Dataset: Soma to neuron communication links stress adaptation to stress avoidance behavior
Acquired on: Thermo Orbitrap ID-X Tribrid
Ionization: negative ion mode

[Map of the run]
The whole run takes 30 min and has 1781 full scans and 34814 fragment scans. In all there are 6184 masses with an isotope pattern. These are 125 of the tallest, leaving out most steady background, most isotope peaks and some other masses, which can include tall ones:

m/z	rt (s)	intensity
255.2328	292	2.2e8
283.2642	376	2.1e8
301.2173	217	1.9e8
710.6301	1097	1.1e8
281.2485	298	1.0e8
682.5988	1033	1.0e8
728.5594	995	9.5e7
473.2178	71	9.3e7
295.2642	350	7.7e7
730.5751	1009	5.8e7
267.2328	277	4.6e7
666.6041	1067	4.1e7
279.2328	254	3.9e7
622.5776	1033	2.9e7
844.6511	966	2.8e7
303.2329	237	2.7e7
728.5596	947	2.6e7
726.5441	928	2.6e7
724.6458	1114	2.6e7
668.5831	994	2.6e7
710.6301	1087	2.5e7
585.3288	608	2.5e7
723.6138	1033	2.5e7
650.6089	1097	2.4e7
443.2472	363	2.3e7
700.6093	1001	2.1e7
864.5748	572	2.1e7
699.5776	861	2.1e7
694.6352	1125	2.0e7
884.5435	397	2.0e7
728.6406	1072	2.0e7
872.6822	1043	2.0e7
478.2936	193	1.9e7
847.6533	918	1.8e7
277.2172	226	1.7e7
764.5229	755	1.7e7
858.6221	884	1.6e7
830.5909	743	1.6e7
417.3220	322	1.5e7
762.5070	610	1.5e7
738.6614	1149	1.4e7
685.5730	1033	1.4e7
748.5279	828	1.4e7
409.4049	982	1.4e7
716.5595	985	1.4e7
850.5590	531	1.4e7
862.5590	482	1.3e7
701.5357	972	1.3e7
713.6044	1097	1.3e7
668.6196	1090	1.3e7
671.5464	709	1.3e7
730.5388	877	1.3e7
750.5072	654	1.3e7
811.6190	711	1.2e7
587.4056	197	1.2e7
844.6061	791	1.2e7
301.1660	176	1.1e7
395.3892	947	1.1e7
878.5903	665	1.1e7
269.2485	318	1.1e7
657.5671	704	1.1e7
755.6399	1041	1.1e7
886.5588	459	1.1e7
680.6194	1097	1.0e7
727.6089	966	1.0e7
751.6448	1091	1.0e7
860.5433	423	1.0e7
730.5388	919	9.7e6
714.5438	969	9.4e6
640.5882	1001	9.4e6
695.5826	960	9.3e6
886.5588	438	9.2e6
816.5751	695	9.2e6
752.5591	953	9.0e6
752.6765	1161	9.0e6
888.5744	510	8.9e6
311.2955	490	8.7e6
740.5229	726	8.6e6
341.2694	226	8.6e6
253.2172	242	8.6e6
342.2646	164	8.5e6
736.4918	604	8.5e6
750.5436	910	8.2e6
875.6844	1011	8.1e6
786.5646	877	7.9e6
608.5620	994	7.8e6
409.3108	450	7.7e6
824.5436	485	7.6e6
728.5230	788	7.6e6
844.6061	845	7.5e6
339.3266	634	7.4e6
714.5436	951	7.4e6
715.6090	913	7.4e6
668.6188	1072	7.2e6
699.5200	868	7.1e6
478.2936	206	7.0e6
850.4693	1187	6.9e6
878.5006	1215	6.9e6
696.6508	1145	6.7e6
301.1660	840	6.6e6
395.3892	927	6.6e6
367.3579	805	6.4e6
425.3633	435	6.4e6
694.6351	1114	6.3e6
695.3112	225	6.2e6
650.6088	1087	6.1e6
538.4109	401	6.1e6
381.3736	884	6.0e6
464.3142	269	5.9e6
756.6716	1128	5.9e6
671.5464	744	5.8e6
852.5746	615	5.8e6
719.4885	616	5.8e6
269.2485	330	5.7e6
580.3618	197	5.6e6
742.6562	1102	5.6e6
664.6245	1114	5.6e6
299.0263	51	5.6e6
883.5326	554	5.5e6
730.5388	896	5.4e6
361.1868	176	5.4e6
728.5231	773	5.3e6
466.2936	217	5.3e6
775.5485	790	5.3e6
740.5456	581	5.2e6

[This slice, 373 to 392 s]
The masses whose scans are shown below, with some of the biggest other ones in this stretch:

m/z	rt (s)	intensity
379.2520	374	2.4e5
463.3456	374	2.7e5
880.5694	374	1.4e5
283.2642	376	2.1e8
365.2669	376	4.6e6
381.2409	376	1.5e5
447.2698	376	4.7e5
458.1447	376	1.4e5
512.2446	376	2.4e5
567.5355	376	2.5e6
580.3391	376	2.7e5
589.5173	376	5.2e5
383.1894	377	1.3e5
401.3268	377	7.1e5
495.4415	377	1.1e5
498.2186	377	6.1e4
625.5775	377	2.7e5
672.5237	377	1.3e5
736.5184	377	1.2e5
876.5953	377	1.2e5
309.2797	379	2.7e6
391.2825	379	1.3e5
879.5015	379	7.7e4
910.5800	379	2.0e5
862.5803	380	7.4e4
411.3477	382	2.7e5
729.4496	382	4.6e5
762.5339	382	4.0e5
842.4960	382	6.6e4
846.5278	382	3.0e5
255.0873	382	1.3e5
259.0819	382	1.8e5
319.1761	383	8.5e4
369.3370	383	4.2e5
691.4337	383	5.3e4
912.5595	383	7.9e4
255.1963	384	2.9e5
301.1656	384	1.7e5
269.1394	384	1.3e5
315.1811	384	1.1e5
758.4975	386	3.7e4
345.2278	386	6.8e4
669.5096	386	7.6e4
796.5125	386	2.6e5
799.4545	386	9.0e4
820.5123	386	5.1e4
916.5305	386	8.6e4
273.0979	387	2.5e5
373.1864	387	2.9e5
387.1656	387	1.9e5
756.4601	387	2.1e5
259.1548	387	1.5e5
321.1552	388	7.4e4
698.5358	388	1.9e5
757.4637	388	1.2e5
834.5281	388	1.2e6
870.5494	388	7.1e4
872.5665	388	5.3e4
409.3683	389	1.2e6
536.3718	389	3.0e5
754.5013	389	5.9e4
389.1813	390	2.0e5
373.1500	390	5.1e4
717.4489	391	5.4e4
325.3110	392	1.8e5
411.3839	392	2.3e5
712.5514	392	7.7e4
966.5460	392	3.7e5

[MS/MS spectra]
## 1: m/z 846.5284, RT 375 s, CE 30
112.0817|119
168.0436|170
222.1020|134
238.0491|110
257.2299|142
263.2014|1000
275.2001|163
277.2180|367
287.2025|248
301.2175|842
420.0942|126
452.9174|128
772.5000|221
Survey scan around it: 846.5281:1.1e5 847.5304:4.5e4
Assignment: Fragment formulas: 301.2175 C20H29O2-, 287.2025 C19H27O2-, 277.2180 C18H29O2-, 263.2014 C17H27O2-, 238.0491 C7H13NO6P-, 168.0436 C4H11NO4P-. Composition C47H77NO10P-; not identified further.

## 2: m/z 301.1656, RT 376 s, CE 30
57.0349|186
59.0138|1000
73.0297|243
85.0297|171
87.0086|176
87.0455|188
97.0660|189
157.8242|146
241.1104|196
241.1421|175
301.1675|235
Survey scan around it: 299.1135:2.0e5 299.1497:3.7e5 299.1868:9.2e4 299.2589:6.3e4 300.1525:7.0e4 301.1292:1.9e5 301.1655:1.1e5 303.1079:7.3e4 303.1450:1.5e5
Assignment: Assigned ions: 97.0660 C6H9O-, 73.0297 C3H5O2-, 59.0138 C2H3O2-. Composition C15H25O6-; not identified further.

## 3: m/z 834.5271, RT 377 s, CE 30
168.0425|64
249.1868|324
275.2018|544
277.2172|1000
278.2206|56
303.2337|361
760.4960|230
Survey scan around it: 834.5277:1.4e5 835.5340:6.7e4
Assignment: Assigned product ions: 277.2172 C18H29O2-, 275.2018 C18H27O2-. Lipid: PC 36:7 (C44H74NO8P, [M+CH3COO]-). Only the total of carbons and double bonds is known.

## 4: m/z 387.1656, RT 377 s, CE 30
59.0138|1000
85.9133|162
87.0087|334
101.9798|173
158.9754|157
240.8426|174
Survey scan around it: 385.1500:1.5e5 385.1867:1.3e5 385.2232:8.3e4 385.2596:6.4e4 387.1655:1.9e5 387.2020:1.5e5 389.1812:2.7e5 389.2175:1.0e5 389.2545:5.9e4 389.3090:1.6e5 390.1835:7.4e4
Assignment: Assigned product ions: 87.0087 C3H3O3-, 59.0138 C2H3O2-. Tentative composition C18H27O9-.

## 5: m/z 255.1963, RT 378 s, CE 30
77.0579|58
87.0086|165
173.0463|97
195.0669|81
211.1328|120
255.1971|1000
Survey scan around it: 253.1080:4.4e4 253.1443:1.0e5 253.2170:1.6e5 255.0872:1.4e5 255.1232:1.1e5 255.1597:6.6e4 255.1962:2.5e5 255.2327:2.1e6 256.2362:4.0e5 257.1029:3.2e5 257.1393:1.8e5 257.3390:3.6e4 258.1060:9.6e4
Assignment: Composition C15H27O3-; not identified further. The spectrum may be mixed.

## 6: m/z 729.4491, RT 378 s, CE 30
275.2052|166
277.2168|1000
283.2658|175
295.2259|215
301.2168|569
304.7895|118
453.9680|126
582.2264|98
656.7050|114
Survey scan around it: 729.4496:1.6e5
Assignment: Tentative composition C42H66O8P-. This scan alone may not settle the call.
Ranked candidates for C42H67O8P [M-H]-:
CCC=CCC=CCC=CCC=CCC=CCCCC(=O)OC(COC(=O)CCCCCCCC=CCC=CCC=CCC)COP(=O)(O)OC: 26%
CCC=CCC=CCC=CCC=CCC=CCCCC(=O)OCC(COP(=O)(O)OC)OC(=O)CCCCCCCC=CCC=CCC=CCC (in silico): 3%
something else: 71%

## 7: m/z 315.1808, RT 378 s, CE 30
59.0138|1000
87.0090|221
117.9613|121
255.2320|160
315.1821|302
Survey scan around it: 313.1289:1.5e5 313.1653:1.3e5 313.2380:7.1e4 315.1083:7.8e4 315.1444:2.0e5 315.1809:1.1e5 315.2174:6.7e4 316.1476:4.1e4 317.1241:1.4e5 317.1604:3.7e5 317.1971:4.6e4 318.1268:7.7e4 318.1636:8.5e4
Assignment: Assigned product ions: 87.0090 C3H3O3-, 59.0138 C2H3O2-. Tentative composition C16H27O6-. The spectrum may be mixed.

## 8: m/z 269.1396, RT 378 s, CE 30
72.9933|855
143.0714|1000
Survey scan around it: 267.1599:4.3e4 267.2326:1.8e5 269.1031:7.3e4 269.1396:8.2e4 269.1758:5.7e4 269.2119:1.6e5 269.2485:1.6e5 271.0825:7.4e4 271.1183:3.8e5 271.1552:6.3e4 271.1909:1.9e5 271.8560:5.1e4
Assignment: Tentative composition C14H21O5-. This scan alone may not settle the call. The spectrum may be mixed.
Ranked candidates:
Peniciisocoumarin A, CC(O)CCCC1CC2CC(O)CC(O)=C2C(=O)O1 as [M-H]-: 5%
CC1CC2OC(=O)C(C)C2CC=C1CCO as [M+HCOO]-: 3%
CC(C)C1CCC2(C)CC1C2(O)C(=O)C(O)C(=O)O as [M-H]-: 3%
something else: 89%

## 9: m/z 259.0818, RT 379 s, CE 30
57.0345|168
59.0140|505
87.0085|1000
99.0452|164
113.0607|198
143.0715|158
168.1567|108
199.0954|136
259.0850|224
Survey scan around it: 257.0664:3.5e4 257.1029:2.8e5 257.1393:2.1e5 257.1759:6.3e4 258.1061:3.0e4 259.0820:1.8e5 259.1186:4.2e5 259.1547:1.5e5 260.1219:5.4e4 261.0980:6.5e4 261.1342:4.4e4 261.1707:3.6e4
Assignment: Composition C11H15O7-; not identified further.

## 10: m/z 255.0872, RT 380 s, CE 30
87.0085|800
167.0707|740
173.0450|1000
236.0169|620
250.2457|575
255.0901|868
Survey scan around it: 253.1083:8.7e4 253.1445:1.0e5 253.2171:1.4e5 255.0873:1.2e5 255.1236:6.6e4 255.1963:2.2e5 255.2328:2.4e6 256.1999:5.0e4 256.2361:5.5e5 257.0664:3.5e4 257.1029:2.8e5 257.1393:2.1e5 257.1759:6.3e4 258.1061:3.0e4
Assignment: Peaks explained: 173.0450 C7H9O5-, 167.0707 C9H11O3-, 87.0085 C3H3O3-. Composition C12H15O6-; not identified further.

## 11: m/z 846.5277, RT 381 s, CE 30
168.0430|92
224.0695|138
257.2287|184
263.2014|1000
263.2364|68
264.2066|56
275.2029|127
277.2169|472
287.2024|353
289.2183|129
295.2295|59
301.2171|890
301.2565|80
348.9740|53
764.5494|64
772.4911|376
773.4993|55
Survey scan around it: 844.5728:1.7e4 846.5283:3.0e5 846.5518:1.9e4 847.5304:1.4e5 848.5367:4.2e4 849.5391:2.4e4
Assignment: Assigned ions: 772.4911 C44H71NO8P-, 301.2171 C20H29O2-, 287.2024 C19H27O2-, 277.2169 C18H29O2-, 263.2014 C17H27O2-, 224.0695 C7H15NO5P-. Lipid: PC 37:8 (C45H74NO8P, [M+CH3COO]-). Sum composition; the individual chains are not resolved.

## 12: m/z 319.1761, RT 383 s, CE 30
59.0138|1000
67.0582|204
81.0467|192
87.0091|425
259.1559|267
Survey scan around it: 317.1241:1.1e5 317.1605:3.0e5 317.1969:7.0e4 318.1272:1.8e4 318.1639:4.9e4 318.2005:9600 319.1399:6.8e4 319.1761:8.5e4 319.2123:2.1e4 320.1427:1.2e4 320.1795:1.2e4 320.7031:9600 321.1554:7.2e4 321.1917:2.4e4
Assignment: Fragments: 87.0091 C3H3O3-, 59.0138 C2H3O2-. Composition C15H27O7-; not identified further.

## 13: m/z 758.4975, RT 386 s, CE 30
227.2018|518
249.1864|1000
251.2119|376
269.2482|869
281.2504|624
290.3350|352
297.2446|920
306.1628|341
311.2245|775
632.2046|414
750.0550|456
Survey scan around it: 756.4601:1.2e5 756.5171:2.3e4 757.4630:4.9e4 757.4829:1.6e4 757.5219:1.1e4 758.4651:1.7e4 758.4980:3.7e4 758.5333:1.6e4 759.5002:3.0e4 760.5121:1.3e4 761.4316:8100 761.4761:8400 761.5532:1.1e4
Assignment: Tentative composition C40H73NO10P-. This scan alone may not settle the call.

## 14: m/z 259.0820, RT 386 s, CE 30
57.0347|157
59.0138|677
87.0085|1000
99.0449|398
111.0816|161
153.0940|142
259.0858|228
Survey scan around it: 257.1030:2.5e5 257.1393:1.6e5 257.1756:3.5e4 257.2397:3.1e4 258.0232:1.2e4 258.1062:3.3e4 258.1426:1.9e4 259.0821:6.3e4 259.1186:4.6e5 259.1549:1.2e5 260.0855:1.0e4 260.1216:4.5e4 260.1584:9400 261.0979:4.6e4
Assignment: Peaks explained: 87.0085 C3H3O3-, 59.0138 C2H3O2-. Composition C11H15O7-; not identified further.

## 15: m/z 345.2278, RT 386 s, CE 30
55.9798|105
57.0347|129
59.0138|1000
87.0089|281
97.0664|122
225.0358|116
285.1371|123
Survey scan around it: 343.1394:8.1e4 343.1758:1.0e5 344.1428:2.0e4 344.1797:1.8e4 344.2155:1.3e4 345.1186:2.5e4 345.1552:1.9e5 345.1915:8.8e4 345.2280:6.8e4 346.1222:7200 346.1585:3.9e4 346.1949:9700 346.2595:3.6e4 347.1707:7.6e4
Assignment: Assigned ions: 97.0664 C6H9O-, 87.0089 C3H3O3-, 59.0138 C2H3O2-, 57.0347 C3H5O-. Composition C18H33O6-; not identified further.

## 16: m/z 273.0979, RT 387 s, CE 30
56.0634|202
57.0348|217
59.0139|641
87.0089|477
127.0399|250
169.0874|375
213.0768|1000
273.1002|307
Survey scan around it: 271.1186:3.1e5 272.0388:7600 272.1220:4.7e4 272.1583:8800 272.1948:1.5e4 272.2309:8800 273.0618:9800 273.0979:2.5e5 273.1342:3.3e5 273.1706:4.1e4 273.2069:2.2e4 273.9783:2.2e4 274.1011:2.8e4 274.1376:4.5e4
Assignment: Composition C12H17O7-; not identified further.

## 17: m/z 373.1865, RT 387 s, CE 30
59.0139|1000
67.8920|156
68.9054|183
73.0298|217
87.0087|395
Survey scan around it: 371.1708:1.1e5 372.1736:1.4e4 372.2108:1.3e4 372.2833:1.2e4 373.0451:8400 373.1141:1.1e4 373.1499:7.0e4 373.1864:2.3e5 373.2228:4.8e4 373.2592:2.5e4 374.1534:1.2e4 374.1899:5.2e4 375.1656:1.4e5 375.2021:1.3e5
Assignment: Fragment formulas: 87.0087 C3H3O3-, 73.0298 C3H5O2-, 59.0139 C2H3O2-. Composition C18H29O8-; not identified further.

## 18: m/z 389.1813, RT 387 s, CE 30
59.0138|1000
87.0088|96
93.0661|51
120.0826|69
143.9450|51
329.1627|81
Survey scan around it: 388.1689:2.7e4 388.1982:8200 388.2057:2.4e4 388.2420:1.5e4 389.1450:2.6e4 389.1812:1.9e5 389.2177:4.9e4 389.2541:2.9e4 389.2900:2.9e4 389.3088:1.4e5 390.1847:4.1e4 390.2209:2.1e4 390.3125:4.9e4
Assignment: Composition C18H29O9-; not identified further.

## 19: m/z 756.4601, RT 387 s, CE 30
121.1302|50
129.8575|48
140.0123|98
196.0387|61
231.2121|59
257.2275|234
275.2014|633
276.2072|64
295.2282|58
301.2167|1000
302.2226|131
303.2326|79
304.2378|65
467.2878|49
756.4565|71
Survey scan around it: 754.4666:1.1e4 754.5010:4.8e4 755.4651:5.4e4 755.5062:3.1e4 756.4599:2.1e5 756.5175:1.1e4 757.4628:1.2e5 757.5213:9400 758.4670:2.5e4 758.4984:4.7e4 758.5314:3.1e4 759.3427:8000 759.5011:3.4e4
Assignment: Level 3: PE 18:4_20:5 | C43H68NO8P | [M-H]-. Chain lengths come from the fragments; sn-positions and double-bond positions are open.

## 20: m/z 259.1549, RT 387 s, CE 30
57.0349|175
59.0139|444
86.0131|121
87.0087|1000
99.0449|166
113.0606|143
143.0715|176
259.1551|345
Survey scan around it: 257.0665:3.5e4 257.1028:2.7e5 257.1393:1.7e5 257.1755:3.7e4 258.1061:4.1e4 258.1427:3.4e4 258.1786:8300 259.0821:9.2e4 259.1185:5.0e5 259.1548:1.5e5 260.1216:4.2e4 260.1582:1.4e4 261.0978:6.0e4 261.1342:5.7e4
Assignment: Assigned product ions: 143.0715 C7H11O3-, 87.0087 C3H3O3-, 59.0139 C2H3O2-, 57.0349 C3H5O-. Composition C13H23O5-; not identified further.

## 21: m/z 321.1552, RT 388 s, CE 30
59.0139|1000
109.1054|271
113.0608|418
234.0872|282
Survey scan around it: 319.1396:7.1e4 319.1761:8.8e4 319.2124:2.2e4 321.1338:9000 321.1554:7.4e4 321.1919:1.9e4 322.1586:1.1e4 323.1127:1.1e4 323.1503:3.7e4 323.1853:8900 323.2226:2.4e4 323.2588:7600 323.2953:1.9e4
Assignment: Composition C14H25O8-; not identified further.

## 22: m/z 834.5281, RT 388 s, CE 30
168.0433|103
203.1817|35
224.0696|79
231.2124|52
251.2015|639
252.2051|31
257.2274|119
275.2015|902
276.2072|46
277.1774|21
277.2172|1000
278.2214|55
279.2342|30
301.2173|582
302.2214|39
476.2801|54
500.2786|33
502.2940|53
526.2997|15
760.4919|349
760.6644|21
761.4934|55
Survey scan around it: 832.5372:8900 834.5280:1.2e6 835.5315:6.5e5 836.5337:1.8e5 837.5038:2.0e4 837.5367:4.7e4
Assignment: Assigned product ions: 301.2173 C20H29O2-, 277.2172 C18H29O2-, 275.2015 C18H27O2-, 251.2015 C16H27O2-. Level 3: PC 36:7 | C44H74NO8P | [M+CH3COO]-.

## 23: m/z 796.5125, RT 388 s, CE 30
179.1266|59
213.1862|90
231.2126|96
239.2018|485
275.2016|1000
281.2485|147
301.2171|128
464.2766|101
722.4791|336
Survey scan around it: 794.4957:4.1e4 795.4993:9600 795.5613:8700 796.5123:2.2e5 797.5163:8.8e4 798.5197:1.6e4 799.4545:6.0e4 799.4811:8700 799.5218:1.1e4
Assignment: Fragments: 301.2171 C20H29O2-, 281.2485 C18H33O2-, 275.2016 C18H27O2-, 239.2018 C15H27O2-, 231.2126 C17H27-, 213.1862 C13H25O2-. PC 15:1_18:4, C41H72NO8P, [M+CH3COO]-; phosphatidylcholine by its class-specific fragments. Chain lengths come from the fragments; sn-positions and double-bond positions are open.

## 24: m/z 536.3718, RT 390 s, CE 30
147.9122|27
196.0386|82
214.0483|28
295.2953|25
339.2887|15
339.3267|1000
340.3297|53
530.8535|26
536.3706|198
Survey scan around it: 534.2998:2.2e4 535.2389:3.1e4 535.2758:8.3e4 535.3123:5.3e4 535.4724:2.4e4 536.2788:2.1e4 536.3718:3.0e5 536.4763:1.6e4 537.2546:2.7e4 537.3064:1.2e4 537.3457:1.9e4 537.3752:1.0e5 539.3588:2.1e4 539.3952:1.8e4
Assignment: Assigned product ions: 339.3267 C22H43O2-, 196.0386 C5H11NO5P-. [M-H]- of LPE 22:0, C27H56NO7P (rule-based lipid annotation).

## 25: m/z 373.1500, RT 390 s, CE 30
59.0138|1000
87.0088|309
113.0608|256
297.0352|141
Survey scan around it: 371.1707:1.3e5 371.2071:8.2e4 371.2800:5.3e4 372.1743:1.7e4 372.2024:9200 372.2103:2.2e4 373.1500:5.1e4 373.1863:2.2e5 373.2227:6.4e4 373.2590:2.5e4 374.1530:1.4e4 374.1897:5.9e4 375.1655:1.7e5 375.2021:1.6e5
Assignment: Peaks explained: 113.0608 C6H9O2-, 87.0088 C3H3O3-, 59.0138 C2H3O2-. Composition C17H25O9-; not identified further.

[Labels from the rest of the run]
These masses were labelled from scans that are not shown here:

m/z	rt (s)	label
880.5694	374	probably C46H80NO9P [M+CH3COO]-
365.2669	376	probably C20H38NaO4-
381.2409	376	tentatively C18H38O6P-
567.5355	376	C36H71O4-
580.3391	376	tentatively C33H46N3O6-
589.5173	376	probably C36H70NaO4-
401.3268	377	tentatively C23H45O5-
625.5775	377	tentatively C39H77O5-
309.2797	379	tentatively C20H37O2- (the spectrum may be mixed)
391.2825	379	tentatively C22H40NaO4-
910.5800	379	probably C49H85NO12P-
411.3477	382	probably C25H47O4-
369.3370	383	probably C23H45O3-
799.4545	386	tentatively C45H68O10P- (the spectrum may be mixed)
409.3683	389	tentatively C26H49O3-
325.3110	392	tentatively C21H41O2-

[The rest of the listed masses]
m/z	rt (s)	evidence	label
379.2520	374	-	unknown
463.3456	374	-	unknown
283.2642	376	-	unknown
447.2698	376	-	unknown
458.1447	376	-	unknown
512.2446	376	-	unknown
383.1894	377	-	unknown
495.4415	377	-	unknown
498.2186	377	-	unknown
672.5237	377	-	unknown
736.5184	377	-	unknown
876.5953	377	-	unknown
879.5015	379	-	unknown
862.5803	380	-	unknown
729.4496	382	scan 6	tentatively C42H66O8P-
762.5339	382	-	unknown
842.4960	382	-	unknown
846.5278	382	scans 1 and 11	PC 37:8, C45H74NO8P [M+CH3COO]-
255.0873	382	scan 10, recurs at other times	C12H15O6- (perhaps background, or a peak's tail)
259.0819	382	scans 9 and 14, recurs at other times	C11H15O7- (perhaps background, or a peak's tail)
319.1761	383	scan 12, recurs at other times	C15H27O7- (perhaps background, or a peak's tail)
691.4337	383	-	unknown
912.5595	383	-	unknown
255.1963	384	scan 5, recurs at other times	probably C15H27O3- (the spectrum may be mixed) (perhaps background, or a peak's tail)
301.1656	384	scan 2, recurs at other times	C15H25O6- (perhaps background, or a peak's tail)
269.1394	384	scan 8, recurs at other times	tentatively C14H21O5- (the spectrum may be mixed) (perhaps background, or a peak's tail)
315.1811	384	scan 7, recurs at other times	tentatively C16H27O6- (the spectrum may be mixed) (perhaps background, or a peak's tail)
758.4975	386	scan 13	tentatively C40H73NO10P-
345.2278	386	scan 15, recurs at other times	C18H33O6- (perhaps background, or a peak's tail)
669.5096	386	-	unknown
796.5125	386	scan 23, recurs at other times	PC 15:1_18:4, C41H72NO8P [M+CH3COO]- (perhaps background, or a peak's tail)
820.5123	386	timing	probably [M+HCOO]- of the molecule that gives 834.5281 (PC 36:7)
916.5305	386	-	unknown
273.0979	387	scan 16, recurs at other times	C12H17O7- (perhaps background, or a peak's tail)
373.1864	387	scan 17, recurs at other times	C18H29O8- (perhaps background, or a peak's tail)
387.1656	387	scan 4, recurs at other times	tentatively C18H27O9- (perhaps background, or a peak's tail)
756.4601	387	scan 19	PE 18:4_20:5, C43H68NO8P [M-H]-
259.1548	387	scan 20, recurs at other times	C13H23O5- (perhaps background, or a peak's tail)
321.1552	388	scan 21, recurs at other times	C14H25O8- (perhaps background, or a peak's tail)
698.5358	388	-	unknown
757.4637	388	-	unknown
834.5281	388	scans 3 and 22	PC 36:7, C44H74NO8P [M+CH3COO]-
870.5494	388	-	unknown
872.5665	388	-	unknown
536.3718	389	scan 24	LPE 22:0, C27H56NO7P [M-H]-
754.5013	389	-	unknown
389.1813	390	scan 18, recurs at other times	C18H29O9- (perhaps background, or a peak's tail)
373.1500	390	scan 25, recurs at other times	C17H25O9- (perhaps background, or a peak's tail)
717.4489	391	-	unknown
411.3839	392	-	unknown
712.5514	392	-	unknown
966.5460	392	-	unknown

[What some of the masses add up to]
- At 388 s, 2 masses probably come from one molecule, PC 36:7 (C44H74NO8P): 834.5281 [M+CH3COO]- and 820.5123 [M+HCOO]-.